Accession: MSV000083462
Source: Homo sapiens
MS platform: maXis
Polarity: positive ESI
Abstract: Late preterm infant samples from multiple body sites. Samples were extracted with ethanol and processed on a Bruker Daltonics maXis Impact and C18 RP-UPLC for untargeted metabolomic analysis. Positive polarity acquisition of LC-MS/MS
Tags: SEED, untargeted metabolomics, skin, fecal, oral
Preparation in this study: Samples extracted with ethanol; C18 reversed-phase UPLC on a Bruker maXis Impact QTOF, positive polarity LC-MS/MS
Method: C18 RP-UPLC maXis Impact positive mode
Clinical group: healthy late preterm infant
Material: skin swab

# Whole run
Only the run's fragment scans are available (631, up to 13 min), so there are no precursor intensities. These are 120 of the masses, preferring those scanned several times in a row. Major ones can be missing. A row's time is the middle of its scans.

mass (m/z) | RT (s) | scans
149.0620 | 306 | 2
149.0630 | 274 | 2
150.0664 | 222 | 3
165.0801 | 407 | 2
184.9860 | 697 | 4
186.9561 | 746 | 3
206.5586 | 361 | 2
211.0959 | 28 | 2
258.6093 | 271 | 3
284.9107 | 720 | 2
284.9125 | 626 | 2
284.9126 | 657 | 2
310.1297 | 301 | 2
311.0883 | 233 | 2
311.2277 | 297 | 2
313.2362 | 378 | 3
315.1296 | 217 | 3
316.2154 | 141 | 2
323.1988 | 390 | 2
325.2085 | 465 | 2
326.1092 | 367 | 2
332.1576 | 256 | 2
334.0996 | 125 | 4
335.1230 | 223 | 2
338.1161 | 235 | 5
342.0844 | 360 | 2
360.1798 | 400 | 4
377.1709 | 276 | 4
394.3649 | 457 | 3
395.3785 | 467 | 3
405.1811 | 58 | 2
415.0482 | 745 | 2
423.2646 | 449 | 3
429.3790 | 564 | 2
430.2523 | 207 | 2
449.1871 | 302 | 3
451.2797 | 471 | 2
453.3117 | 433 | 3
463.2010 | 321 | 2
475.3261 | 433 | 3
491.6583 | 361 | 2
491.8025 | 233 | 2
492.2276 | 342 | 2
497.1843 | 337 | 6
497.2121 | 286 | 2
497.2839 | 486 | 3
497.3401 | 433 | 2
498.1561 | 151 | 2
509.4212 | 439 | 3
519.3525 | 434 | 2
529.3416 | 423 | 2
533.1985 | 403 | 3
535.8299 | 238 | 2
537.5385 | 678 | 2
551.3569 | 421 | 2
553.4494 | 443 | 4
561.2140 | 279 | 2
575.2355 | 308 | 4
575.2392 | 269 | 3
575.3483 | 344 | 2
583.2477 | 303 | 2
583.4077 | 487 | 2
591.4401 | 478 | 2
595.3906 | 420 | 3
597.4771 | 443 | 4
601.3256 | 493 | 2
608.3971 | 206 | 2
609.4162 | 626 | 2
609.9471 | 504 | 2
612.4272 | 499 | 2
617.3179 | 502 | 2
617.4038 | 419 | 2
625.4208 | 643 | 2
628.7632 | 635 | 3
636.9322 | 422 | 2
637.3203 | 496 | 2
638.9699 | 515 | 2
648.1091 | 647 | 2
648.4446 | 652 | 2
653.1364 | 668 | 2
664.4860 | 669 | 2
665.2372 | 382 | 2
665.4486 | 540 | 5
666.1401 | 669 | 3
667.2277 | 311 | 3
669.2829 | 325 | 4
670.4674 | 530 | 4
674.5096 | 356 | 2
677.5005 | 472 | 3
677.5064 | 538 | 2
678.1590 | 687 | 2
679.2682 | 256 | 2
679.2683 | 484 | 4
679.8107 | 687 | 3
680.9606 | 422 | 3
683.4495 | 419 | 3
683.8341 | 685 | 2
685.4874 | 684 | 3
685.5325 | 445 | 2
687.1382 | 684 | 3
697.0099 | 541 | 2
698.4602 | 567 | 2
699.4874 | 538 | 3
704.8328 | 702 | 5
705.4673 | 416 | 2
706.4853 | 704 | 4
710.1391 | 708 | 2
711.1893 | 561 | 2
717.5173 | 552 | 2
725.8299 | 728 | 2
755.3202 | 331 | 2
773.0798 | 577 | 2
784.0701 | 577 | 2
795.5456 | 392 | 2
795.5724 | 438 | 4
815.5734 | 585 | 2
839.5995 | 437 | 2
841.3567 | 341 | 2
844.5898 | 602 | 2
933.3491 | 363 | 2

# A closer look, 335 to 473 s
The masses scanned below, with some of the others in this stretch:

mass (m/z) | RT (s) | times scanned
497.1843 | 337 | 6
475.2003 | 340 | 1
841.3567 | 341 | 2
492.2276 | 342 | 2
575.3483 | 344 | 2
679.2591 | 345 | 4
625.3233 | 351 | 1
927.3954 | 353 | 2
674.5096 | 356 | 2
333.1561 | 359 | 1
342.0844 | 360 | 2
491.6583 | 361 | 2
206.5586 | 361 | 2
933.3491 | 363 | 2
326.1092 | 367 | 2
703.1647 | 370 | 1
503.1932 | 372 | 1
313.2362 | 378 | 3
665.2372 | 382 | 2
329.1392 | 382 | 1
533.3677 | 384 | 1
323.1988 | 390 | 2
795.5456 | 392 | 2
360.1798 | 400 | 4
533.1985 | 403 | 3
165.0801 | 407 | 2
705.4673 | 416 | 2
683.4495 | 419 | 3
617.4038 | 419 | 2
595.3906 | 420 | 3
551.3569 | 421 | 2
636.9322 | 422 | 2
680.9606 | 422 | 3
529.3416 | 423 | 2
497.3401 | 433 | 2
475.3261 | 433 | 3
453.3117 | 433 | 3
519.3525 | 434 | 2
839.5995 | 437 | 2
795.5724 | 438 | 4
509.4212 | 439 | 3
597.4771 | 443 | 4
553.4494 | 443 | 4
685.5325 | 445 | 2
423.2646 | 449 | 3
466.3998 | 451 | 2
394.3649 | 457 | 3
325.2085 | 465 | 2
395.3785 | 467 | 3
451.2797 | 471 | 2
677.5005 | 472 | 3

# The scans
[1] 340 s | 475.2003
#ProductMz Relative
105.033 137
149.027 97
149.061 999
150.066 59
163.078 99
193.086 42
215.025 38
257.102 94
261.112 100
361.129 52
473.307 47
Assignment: Likely formula C25H30O9 ([M+H]+, ion C25H31O9+). Class: Benzene and substituted derivatives. Another ion of the same compound would help confirm this.

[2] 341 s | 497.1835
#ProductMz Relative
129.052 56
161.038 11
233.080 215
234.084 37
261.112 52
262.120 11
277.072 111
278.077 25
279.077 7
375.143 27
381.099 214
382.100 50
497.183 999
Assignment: Comes out with scan 1, and together they fit one molecule, C25H30O9, as [M+H]+ there and [M+Na]+ here. The ion is then C25H30NaO9+.

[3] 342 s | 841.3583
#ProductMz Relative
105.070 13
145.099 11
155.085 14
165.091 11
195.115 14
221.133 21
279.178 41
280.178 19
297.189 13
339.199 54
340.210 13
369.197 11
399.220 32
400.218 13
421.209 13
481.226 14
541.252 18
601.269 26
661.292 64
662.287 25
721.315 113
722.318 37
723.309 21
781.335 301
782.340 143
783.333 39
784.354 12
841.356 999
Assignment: Precursor loses C2H4O2 to 781.335, C6H12O6 to 661.292.

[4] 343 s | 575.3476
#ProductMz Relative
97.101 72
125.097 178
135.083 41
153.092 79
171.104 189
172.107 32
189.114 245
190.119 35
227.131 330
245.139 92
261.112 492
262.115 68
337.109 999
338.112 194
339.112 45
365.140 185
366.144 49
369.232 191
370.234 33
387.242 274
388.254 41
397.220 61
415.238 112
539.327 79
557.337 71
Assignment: Best ion formula, uncertain: C29H51O11+. A better scan would help confirm this. Much of the strong signal is not assigned to this ion.

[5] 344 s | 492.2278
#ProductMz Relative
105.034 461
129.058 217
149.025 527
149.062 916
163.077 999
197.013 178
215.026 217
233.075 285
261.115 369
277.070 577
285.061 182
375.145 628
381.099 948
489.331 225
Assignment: Comes out with scan 1, and together they fit one molecule, C25H30O9, as [M+H]+ there and [M+NH4]+ here. That would make the ion C25H34NO9+.

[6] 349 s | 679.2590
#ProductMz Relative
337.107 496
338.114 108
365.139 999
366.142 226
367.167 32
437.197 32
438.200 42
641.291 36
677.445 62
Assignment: Ranked ion formulas (unconfirmed): C33H43O15+ 0.40; C31H44NaO15+ 0.08.

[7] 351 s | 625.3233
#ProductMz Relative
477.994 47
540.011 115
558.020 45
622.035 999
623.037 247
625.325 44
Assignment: Best ion formula, uncertain: C30H50NaO12+. A better scan would help confirm this. Much of the strong signal is not assigned to this ion.

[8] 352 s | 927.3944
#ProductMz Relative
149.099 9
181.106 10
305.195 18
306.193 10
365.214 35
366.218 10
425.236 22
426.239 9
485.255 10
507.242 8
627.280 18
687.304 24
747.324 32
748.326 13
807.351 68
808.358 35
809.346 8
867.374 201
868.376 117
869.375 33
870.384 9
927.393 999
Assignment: Precursor loses C2H4O2 to 867.374, C6H12O6 to 747.324.

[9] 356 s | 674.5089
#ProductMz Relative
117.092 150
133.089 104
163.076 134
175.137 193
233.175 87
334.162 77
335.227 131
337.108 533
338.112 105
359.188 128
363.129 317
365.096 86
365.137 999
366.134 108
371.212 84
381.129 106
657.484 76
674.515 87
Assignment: Ranked ion formulas (unconfirmed): C37H73NO7P+ 0.29.

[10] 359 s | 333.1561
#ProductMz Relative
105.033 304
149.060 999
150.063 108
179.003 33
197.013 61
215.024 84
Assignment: [M+NH4]+ of C18H18O5; best candidate, uncertain: Diethylene glycol dibenzoate, O=C(OCCOCCOC(=O)c1ccccc1)c1ccccc1. What was isolated is the M+1 isotope of that ion.

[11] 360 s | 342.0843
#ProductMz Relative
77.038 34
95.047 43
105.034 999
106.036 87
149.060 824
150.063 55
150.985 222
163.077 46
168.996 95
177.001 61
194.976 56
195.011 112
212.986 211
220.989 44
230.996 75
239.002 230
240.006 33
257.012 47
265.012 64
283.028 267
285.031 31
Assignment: Ranked ion formulas (unconfirmed): C13H17N3O6P+ 0.20.

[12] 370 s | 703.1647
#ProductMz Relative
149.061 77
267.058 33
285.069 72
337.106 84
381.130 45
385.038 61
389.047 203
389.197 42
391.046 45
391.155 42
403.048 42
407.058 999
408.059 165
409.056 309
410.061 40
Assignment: Ranked ion formulas (unconfirmed): C29H36O18P+ 0.14.

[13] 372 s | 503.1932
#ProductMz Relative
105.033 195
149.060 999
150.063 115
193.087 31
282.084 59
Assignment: Likely formula C26H30O10 ([M+H]+, ion C26H31O10+). A better scan would help confirm this.
Possible structures for C26H30O10 [M+H]+ (probability): O=C(CCC(=O)OCCOCCOC(=O)c1ccccc1)OCCOCCOC(=O)c1ccccc1 (in silico): 20%; not listed: 80%

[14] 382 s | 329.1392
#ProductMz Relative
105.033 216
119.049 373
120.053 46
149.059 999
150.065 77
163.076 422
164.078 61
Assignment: Peaks explained: 163.076 C10H11O2+, 149.059 C9H9O2+. [M+H]+ of C19H20O5; best candidate, uncertain: 2-(2-benzoyloxyethoxy)ethyl 4-methylbenzoate, Cc1ccc(C(=O)OCCOCCOC(=O)c2ccccc2)cc1. Class: Benzene and substituted derivatives.
Possible structures for C19H20O5 [M+H]+ (probability): 2-(2-benzoyloxyethoxy)ethyl 4-methylbenzoate, Cc1ccc(C(=O)OCCOCCOC(=O)c2ccccc2)cc1: 62%; not listed: 38%

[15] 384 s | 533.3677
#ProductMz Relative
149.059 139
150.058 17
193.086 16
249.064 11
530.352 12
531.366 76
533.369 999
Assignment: [M+Na]+ of C26H54O9; a weak lead is CCCCCCCCCCOCCOCCOCCOCCOCCOCCOCCOCCO or something close to it. Another ion of the same compound would help confirm this.

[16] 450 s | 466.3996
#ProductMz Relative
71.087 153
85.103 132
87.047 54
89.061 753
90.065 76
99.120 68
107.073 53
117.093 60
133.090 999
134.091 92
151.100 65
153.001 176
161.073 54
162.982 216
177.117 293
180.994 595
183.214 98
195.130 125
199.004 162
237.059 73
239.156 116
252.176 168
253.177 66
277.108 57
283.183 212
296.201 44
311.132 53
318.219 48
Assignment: Low-mass fragments fit 117.093 C6H13O2+, 89.061 C4H9O2+, 85.103 C6H13+, 71.087 C5H11+. Often a marker: 89.061 (polyethylene glycol unit); isomers are possible.

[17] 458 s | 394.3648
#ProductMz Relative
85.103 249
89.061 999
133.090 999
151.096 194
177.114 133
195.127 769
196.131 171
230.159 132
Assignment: Low-mass fragments fit 89.061 C4H9O2+, 85.103 C6H13+. Often a marker: 89.061 (polyethylene glycol unit); isomers are possible.

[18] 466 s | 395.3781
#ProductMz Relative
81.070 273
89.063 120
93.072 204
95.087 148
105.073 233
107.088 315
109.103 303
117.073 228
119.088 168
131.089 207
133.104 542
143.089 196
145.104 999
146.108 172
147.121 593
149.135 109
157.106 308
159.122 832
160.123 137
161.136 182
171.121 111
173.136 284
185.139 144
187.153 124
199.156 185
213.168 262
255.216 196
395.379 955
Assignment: Low-mass fragments fit 109.103 C8H13+, 95.087 C7H11+.

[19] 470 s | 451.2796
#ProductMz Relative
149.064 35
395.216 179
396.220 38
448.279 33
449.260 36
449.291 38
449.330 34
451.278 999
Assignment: Precursor loses C4H8 to 395.216. Best ion formula, uncertain: C27H40NaO4+. Another ion of the same compound would help confirm this.

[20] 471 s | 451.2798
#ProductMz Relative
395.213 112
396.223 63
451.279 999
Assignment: Best ion formula, uncertain: C27H40NaO4+. Another ion of the same compound would help confirm this.

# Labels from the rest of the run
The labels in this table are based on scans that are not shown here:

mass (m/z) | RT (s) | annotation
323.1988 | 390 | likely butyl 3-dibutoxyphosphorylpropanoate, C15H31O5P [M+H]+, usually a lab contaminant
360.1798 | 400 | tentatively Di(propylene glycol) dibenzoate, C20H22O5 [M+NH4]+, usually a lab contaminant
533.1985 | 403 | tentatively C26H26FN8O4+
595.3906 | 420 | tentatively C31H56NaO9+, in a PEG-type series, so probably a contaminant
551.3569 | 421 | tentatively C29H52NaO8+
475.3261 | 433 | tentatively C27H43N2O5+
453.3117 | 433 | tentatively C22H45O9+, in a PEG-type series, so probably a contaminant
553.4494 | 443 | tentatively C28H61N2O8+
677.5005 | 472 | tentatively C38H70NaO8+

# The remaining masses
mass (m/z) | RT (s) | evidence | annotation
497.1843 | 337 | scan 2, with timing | probably [M+Na]+ of the molecule that gives 475.2003 (C25H30O9)
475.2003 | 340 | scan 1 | probably C25H30O9 [M+H]+
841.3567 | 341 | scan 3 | no label
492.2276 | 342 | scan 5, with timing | probably [M+NH4]+ of the molecule that gives 475.2003 (C25H30O9)
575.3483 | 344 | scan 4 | tentatively C29H51O11+ (the spectrum may be mixed)
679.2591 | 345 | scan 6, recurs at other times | no label (perhaps background, or a peak's tail)
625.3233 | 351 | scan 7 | tentatively C30H50NaO12+ (the spectrum may be mixed)
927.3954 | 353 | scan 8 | no label
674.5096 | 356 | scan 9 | no label
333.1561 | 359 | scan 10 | perhaps an isotope peak of C18H22NO5+
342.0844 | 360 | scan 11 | no label
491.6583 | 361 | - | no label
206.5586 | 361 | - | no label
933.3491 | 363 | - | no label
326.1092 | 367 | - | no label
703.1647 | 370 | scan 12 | no label
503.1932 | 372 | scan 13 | probably C26H30O10 [M+H]+
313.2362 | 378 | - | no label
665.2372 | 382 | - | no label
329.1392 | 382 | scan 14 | tentatively 2-(2-benzoyloxyethoxy)ethyl 4-methylbenzoate, C19H20O5 [M+H]+, usually a lab contaminant
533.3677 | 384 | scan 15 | tentatively CCCCCCCCCCOCCOCCOCCOCCOCCOCCOCCOCCO or an isomer, C26H54O9 [M+Na]+, usually a lab contaminant
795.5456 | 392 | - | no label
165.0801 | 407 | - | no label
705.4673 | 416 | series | probably a PEG-type polymer or detergent, in a series with steps of C2H4O
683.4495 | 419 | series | probably a PEG-type polymer or detergent, in a series with steps of C2H4O
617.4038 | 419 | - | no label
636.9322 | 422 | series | probably a PEG-type polymer or detergent, in a series with steps of C2H4O
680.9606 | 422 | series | probably a PEG-type polymer or detergent, in a series with steps of C2H4O
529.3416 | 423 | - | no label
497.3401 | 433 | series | probably a PEG-type polymer or detergent, in a series with steps of C2H4O
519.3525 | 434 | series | probably a PEG-type polymer or detergent, in a series with steps of C2H4O
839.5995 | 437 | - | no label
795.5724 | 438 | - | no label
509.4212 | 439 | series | probably a PEG-type polymer or detergent, in a series with steps of C2H4O
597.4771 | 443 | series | probably a PEG-type polymer or detergent, in a series with steps of C2H4O
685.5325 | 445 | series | probably a PEG-type polymer or detergent, in a series with steps of C2H4O
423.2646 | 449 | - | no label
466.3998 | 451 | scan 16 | no label
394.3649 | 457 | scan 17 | no label
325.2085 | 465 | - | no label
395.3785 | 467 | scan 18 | no label
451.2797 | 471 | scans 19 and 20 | tentatively C27H40NaO4+

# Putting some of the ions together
- At 340 s, 3 masses probably come from one molecule, C25H30O9: 475.2003 [M+H]+, 497.1843 [M+Na]+ and 492.2276 [M+NH4]+.